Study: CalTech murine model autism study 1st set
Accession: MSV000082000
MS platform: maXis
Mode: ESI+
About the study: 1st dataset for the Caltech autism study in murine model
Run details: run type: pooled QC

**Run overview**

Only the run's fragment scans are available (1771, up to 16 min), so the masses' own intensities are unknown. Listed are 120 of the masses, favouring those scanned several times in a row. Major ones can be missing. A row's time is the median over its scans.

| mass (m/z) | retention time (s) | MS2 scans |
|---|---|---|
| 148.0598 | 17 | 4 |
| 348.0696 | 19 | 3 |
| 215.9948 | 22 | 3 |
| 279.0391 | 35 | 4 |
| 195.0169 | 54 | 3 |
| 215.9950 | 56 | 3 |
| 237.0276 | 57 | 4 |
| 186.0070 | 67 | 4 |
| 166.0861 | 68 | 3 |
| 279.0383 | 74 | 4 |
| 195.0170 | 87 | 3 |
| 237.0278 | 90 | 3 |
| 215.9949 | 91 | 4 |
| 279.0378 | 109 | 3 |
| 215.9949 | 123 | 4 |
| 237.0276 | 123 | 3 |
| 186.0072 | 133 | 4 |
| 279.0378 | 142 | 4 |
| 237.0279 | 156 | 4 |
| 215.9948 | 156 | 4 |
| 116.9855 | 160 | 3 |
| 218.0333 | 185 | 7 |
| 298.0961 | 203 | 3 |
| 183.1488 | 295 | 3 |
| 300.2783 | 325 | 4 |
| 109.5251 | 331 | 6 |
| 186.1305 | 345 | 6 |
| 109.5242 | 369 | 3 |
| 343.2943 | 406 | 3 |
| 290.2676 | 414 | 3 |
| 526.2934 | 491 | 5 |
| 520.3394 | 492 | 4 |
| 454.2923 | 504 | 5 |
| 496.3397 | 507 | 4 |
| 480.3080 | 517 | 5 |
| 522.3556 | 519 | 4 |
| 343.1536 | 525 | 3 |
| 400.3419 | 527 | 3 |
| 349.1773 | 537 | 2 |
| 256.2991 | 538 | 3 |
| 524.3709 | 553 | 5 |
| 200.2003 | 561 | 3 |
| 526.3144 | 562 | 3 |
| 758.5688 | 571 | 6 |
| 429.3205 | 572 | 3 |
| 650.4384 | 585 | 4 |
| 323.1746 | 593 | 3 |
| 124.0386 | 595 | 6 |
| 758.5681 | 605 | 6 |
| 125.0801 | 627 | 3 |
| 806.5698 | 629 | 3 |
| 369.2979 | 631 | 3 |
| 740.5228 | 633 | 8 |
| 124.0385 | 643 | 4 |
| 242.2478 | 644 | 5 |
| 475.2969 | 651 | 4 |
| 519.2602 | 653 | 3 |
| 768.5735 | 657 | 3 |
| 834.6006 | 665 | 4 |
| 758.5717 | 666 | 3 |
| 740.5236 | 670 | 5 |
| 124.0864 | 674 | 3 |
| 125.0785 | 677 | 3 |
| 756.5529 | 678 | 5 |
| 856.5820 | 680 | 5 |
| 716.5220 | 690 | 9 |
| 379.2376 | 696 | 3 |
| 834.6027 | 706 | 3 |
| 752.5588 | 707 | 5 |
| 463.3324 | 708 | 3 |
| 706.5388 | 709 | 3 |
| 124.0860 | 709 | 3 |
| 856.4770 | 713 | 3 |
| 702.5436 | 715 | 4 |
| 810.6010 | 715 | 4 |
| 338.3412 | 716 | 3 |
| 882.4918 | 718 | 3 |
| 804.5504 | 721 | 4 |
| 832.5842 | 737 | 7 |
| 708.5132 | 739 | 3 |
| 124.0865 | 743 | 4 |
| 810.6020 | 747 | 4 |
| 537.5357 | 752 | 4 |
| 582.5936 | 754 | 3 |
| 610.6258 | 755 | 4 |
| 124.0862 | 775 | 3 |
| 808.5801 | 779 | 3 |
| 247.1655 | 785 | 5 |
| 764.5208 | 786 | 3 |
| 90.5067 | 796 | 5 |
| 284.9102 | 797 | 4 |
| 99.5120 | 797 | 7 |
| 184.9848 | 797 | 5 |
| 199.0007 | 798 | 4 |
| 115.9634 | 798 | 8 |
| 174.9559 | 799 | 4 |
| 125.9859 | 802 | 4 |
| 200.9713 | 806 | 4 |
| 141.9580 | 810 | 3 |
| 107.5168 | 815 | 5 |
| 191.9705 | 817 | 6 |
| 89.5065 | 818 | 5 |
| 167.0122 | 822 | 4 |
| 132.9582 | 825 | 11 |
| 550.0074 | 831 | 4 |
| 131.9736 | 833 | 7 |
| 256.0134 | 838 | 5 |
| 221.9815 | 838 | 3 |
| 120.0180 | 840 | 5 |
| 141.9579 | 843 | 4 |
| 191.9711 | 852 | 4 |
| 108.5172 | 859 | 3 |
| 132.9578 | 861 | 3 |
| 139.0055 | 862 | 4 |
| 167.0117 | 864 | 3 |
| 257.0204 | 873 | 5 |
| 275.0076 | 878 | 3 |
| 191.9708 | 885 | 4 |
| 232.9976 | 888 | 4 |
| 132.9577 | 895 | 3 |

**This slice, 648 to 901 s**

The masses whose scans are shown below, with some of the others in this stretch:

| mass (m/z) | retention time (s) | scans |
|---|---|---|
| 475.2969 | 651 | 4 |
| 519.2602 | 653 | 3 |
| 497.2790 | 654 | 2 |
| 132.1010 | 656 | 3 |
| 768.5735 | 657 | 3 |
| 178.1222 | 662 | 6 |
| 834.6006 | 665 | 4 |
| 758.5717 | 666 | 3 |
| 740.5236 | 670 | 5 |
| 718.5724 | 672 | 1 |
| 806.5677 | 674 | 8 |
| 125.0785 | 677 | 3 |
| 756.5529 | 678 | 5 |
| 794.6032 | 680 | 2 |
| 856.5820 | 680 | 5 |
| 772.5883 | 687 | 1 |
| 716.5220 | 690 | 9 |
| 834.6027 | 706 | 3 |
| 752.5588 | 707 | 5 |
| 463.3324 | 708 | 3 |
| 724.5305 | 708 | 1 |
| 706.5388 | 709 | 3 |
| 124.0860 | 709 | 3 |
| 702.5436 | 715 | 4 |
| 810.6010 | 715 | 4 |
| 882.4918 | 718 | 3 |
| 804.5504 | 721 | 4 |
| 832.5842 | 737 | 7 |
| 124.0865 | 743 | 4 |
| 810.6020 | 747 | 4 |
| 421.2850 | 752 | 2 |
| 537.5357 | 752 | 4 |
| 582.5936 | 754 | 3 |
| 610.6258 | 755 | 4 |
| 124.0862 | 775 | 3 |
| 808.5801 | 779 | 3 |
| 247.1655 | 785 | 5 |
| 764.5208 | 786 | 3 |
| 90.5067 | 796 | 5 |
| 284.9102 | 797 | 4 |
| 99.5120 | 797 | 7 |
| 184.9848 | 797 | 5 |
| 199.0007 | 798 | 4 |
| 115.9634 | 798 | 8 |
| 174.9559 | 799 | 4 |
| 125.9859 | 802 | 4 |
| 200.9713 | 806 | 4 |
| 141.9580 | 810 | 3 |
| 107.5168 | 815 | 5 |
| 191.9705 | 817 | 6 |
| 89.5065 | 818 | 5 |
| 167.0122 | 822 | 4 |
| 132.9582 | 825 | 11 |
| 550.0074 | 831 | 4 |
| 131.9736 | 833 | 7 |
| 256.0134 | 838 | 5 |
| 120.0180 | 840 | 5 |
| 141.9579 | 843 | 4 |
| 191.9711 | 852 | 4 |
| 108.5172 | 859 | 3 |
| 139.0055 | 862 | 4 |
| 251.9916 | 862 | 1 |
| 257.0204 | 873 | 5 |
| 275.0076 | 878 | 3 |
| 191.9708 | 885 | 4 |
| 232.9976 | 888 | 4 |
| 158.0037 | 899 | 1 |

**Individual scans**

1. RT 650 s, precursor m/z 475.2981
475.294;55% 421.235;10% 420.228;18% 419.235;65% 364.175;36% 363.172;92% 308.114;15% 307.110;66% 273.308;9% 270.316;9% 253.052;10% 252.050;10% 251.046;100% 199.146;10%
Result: C28H44O4P+; most likely C28H43O4P as [M+H]+. No structure assigned. Estimated probability 0.85. Likely class: Organic phosphoric acids and derivatives.
Fragment ions:
- 199.146 C15H19+
- 251.046 C12H12O4P+
- 307.110 C16H20O4P+
- 363.172 C20H28O4P+
- 419.235 C24H36O4P+ (C4H8 lost)
- 475.294 C28H44O4P+ precursor

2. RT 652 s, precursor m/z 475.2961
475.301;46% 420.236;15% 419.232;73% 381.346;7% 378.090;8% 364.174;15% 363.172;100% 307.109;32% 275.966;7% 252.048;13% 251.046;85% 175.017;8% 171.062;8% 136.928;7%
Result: [M+H]+ of C28H43O4P; best candidate, uncertain: bis(2,4-ditert-butylphenyl) hydrogen phosphate, CC(C)(C)c1ccc(OP(=O)(O)Oc2ccc(C(C)(C)C)cc2C(C)(C)C)c(C(C)(C)C)c1. Estimated probability 0.54.
Structure candidates for C28H43O4P [M+H]+, most likely first:
- bis(2,4-ditert-butylphenyl) hydrogen phosphate, CC(C)(C)c1ccc(OP(=O)(O)Oc2ccc(C(C)(C)C)cc2C(C)(C)C)c(C(C)(C)C)c1 (0.54)
- bis(3,5-ditert-butylphenyl) hydrogen phosphate, CC(C)(C)c1cc(OP(=O)(O)Oc2cc(C(C)(C)C)cc(C(C)(C)C)c2)cc(C(C)(C)C)c1 (0.04)
- none of these (0.42)
Fragment ions:
- 251.046 C12H12O4P+
- 307.109 C16H20O4P+
- 363.172 C20H28O4P+
- 419.232 C24H36O4P+ (C4H8 lost)

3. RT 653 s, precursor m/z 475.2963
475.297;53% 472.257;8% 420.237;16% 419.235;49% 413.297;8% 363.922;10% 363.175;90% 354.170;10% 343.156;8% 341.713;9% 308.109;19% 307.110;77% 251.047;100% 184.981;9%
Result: Ion formula C28H44O4P+; adduct and structure open. This scan alone may not settle the call.

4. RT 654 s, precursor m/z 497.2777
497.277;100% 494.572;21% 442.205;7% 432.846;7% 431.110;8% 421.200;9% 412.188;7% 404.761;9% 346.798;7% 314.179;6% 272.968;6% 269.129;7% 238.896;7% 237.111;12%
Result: Comes out with scan 2, and the two masses fit one molecule, C28H43O4P, as [M+H]+ there and [M+Na]+ here. So this ion is probably C28H43NaO4P+.

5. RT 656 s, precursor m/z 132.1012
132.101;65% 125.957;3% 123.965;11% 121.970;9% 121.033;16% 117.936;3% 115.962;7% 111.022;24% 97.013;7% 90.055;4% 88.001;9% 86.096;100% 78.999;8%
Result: C6H14NO2+; most likely C6H13NO2 as [M+H]+. No structure assigned. Estimated probability 0.92. Likely class: Carboxylic acids and derivatives. This scan alone may not settle the call.
Structure candidates for C6H13NO2 [M+H]+, most likely first:
- Leucine, CC(C)CC(N)C(=O)O (0.42)
- Isoleucine, CCC(C)C(N)C(=O)O (0.08)
- none of these (0.50)
Fragment ions:
- 86.096 C5H12N+ (CH2O2 lost)
- 90.055 C3H8NO2+ (C3H6 lost)
- 132.101 C6H14NO2+ precursor

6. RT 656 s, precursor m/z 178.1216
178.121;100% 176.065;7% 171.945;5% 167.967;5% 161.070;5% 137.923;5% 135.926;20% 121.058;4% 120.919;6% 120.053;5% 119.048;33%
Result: Tentative composition C11H16NO+. This scan alone may not settle the call.

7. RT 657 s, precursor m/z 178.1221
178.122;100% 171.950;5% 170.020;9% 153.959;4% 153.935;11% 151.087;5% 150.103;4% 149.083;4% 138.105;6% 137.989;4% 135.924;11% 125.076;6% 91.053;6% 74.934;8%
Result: C11H16NO+; most likely C11H15NO as [M+H]+. No structure assigned.

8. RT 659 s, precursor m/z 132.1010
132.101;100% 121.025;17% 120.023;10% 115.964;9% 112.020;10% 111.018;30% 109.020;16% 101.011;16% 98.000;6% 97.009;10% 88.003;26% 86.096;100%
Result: Tentative composition C6H14NO2+. This scan alone may not settle the call.

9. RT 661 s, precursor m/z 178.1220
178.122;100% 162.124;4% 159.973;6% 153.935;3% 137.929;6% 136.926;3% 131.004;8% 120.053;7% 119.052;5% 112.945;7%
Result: Ion formula C11H16NO+; adduct and structure open. This scan alone may not settle the call.

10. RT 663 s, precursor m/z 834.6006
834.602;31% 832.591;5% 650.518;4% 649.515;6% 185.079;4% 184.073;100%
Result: C48H85NO8P+; most likely C48H84NO8P as [M+H]+. No structure assigned. Estimated probability 0.99. Likely class: Glycerophospholipids.
Fragment ions:
- 184.073 C5H15NO4P+
- 834.602 C48H85NO8P+ precursor

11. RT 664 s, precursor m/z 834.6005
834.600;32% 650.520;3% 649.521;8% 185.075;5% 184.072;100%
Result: C48H85NO8P+; most likely C48H84NO8P as [M+H]+. No structure assigned. Estimated probability 0.94. Likely class: Glycerophospholipids.
Fragment ions:
- 184.072 C5H15NO4P+
- 834.600 C48H85NO8P+ precursor

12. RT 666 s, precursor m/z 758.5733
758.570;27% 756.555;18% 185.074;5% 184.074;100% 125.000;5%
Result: A weak lead: PC 34:2, C42H80NO8P, [M+H]+. Estimated probability 0.53.
Fragment ions:
- 125.000 C2H6O4P+
- 758.570 C42H81NO8P+ precursor

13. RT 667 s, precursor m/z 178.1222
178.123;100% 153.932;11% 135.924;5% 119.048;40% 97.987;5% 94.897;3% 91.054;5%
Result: Ion formula C11H16NO+; adduct and structure open. This scan alone may not settle the call. Estimated probability 0.94.
Fragment ions:
- 91.054 C7H7+ (C4H9NO lost)
- 119.048 C8H7O+ (C3H9N lost)
- 178.123 C11H16NO+ precursor

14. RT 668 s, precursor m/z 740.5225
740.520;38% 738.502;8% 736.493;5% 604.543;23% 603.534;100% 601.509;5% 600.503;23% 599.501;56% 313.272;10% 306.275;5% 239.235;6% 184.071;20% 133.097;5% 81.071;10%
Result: Tentative composition C41H75NO8P+. Estimated probability 0.84. Likely class: Glycerophospholipids.
Fragment ions:
- 239.235 C16H31O+
- 313.272 C19H37O3+
- 599.501 C39H67O4+
- 603.534 C39H71O4+
- 740.520 C41H75NO8P+ precursor

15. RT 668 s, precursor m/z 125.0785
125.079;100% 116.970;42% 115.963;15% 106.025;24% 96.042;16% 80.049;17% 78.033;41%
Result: Reads as inorganic or metal-containing ion. This scan alone may not settle the call. Estimated probability 0.69.

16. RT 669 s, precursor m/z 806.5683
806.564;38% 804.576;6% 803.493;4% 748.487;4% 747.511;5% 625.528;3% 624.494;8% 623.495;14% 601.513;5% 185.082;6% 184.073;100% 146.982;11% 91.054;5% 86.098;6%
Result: Probably PC 38:6, C46H80NO8P, as [M+H]+. Estimated probability 0.82.
Fragment ions:
- 91.054 C7H7+
- 184.073 C5H15NO4P+
- 601.513 C39H69O4+
- 806.564 C46H81NO8P+ precursor

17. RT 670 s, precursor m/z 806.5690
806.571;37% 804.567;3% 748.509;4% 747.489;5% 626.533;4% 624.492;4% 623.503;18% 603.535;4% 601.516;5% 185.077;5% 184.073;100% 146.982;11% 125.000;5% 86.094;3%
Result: C46H81NO8P+; most likely C46H80NO8P as [M+H]+. No structure assigned. Estimated probability 0.89. Likely class: Glycerophospholipids.
Fragment ions:
- 125.000 C2H6O4P+
- 184.073 C5H15NO4P+
- 601.516 C39H69O4+
- 747.489 C43H72O8P+ (C3H9N lost)
- 806.571 C46H81NO8P+ precursor

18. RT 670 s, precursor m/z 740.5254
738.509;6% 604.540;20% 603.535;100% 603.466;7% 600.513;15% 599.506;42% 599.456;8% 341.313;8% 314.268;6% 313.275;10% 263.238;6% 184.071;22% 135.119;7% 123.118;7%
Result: Tentative composition C41H75NO8P+. Estimated probability 0.84. Likely class: Glycerophospholipids.
Fragment ions:
- 123.118 C9H15+
- 263.238 C18H31O+
- 314.268 C18H36NO3+
- 599.456 C38H64O3P+
- 600.513 C35H71NO4P+
- 603.535 C39H71O4+

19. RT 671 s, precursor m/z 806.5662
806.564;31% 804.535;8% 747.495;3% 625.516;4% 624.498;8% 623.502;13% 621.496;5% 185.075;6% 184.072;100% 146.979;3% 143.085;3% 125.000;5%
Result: C46H81NO8P+; most likely C46H80NO8P as [M+H]+. No structure assigned. Estimated probability 0.82. Likely class: Glycerophospholipids.
Fragment ions:
- 125.000 C2H6O4P+
- 184.072 C5H15NO4P+
- 806.564 C46H81NO8P+ precursor

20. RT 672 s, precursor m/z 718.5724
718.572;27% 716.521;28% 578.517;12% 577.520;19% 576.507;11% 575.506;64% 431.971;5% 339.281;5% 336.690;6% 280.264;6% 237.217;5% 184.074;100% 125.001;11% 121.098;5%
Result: Lipid: PC O-32:1 (C40H80NO7P, [M+H]+).
Fragment ions:
- 125.001 C2H6O4P+
- 280.264 C18H34NO+
- 577.520 C37H69O4+
- 718.572 C40H81NO7P+ precursor

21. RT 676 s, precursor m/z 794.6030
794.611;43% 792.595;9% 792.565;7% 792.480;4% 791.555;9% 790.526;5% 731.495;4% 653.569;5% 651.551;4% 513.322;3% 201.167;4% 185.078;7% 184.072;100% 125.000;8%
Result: Level 3: PC O-38:5 | C46H84NO7P | [M+H]+.
Fragment ions:
- 125.000 C2H6O4P+
- 184.072 C5H15NO4P+
- 794.611 C46H85NO7P+ precursor

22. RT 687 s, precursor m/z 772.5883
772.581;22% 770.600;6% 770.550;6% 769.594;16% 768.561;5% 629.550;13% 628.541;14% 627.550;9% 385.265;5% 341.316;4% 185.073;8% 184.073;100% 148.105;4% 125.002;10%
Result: C43H83NO8P+; most likely C43H82NO8P as [M+H]+. No structure assigned. Estimated probability 0.75. Likely class: Glycerophospholipids.
Fragment ions:
- 184.073 C5H15NO4P+
- 628.541 C37H75NO4P+
- 629.550 C41H73O4+
- 772.581 C43H83NO8P+ precursor

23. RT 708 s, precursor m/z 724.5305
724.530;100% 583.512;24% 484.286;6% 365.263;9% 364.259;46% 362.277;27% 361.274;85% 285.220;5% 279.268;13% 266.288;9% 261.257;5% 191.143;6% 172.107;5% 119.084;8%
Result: C41H75NO7P+; most likely C41H74NO7P as [M+H]+. No structure assigned. Estimated probability 0.94. Likely class: Glycerophospholipids.
Fragment ions:
- 119.084 C9H11+
- 191.143 C13H19O+
- 261.257 C19H33+
- 279.268 C19H35O+
- 285.220 C20H29O+
- 361.274 C23H37O3+
- 364.259 C18H39NO4P+
- 724.530 C41H75NO7P+ precursor

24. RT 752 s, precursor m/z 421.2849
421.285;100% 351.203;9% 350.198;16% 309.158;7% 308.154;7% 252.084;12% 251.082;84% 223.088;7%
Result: C27H37N2O2+; most likely C27H36N2O2 as [M+H]+. No structure assigned. Estimated probability 0.99. Likely class: Anthracenes.
Structure candidates for C27H36N2O2 [M+H]+, most likely first:
- CCCCCCCCNc1ccc(NCCCCC)c2c1C(=O)c1ccccc1C2=O (in silico) (0.12)
- 1-(2-ethylhexylamino)-4-(pentylamino)anthracene-9,10-dione, CCCCCNc1ccc(NCC(CC)CCCC)c2c1C(=O)c1ccccc1C2=O (0.09)
- none of these (0.79)
Fragment ions:
- 251.082 C15H11N2O2+
- 309.158 C19H21N2O2+
- 350.198 C22H26N2O2+•
- 351.203 C22H27N2O2+ (C5H10 lost)
- 421.285 C27H37N2O2+ precursor

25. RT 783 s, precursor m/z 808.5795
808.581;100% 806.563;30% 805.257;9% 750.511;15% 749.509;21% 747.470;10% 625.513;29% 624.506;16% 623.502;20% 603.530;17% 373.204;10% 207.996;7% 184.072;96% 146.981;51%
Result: C46H83NO8P+; most likely C46H82NO8P as [M+H]+. No structure assigned. Estimated probability 0.75. Likely class: Glycerophospholipids.
Fragment ions:
- 184.072 C5H15NO4P+
- 603.530 C39H71O4+
- 749.509 C43H74O8P+ (C3H9N lost)
- 750.511 C43H75O8P+•
- 808.581 C46H83NO8P+ precursor

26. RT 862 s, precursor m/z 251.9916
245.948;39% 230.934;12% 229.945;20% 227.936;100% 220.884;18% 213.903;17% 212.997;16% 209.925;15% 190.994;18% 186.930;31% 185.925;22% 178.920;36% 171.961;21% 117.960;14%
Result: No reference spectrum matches. No formula scored well.

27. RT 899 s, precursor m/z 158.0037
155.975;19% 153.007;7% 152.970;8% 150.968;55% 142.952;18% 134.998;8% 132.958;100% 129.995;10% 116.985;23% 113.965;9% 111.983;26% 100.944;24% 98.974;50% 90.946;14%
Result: Reads as inorganic or metal-containing ion. Estimated probability 0.80.

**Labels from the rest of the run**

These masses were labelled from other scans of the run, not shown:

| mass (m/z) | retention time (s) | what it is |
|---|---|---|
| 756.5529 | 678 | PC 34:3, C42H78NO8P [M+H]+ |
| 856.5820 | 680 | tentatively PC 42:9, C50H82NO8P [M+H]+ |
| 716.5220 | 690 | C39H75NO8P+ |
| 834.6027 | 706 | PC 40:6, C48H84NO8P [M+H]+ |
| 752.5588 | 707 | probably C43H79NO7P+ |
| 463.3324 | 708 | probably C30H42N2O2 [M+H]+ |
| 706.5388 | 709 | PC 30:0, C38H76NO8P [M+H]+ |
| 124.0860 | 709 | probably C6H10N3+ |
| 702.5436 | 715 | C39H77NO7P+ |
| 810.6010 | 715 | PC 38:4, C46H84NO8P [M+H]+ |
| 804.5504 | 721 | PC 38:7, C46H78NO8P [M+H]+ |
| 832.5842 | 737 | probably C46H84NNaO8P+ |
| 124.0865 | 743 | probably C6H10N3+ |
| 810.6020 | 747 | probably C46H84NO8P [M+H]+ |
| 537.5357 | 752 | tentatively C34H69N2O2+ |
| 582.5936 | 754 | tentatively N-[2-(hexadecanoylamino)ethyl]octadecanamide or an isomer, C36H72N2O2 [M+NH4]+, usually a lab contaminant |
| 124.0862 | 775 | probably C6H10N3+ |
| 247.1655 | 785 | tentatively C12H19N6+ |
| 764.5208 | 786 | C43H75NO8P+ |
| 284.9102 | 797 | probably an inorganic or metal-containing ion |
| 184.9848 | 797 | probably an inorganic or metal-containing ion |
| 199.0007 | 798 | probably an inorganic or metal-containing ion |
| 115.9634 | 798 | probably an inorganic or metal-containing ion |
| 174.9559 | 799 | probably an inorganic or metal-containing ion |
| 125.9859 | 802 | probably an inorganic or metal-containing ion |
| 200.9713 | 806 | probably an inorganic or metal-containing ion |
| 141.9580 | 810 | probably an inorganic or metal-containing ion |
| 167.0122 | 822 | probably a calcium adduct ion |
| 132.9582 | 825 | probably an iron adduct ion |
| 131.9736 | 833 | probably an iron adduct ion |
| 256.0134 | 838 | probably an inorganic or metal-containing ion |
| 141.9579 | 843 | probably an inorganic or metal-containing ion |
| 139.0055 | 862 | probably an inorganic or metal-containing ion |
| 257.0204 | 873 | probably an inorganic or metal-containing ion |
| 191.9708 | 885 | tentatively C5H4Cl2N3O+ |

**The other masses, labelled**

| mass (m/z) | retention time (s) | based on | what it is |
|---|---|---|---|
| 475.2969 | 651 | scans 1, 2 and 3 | tentatively bis(2,4-ditert-butylphenyl) hydrogen phosphate, C28H43O4P [M+H]+, usually a lab contaminant |
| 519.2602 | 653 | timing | probably [M+2Na-H]+ of the molecule that gives 475.2969 (C28H43O4P), usually a lab contaminant |
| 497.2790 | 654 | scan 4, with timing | probably [M+Na]+ of the molecule that gives 475.2969 (C28H43O4P), usually a lab contaminant |
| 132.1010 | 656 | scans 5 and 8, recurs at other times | probably C6H13NO2 [M+H]+ (perhaps background, or a peak's tail) |
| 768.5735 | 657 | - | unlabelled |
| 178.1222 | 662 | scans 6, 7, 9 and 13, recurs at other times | probably C11H15NO [M+H]+ (perhaps background, or a peak's tail) |
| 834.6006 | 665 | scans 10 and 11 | probably C48H84NO8P [M+H]+ |
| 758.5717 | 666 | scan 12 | tentatively PC 34:2, C42H80NO8P [M+H]+ |
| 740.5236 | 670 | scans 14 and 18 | tentatively C41H75NO8P+ |
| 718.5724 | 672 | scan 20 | PC O-32:1, C40H80NO7P [M+H]+ |
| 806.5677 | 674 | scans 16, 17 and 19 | likely PC 38:6, C46H80NO8P [M+H]+ |
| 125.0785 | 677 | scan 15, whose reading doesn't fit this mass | unlabelled |
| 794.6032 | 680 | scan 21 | PC O-38:5, C46H84NO7P [M+H]+ |
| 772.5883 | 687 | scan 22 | probably C43H82NO8P [M+H]+ |
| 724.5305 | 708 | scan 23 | probably C41H74NO7P [M+H]+ |
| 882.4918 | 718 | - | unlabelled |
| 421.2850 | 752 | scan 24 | probably C27H36N2O2 [M+H]+ |
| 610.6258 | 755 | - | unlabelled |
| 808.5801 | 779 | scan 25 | probably C46H82NO8P [M+H]+ |
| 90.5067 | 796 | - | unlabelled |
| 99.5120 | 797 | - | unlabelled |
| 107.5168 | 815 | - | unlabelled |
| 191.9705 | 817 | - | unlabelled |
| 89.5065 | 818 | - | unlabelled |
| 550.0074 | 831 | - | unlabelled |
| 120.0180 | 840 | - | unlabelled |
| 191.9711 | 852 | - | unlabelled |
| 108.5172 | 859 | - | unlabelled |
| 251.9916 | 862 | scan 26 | unlabelled |
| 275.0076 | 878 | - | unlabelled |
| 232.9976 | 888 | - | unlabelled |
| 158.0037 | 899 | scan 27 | probably an inorganic or metal-containing ion |

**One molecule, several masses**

- At 651 s, 3 masses probably come from one molecule, tentatively bis(2,4-ditert-butylphenyl) hydrogen phosphate (C28H43O4P), usually a lab contaminant: 475.2969 [M+H]+, 497.2790 [M+Na]+ and 519.2602 [M+2Na-H]+.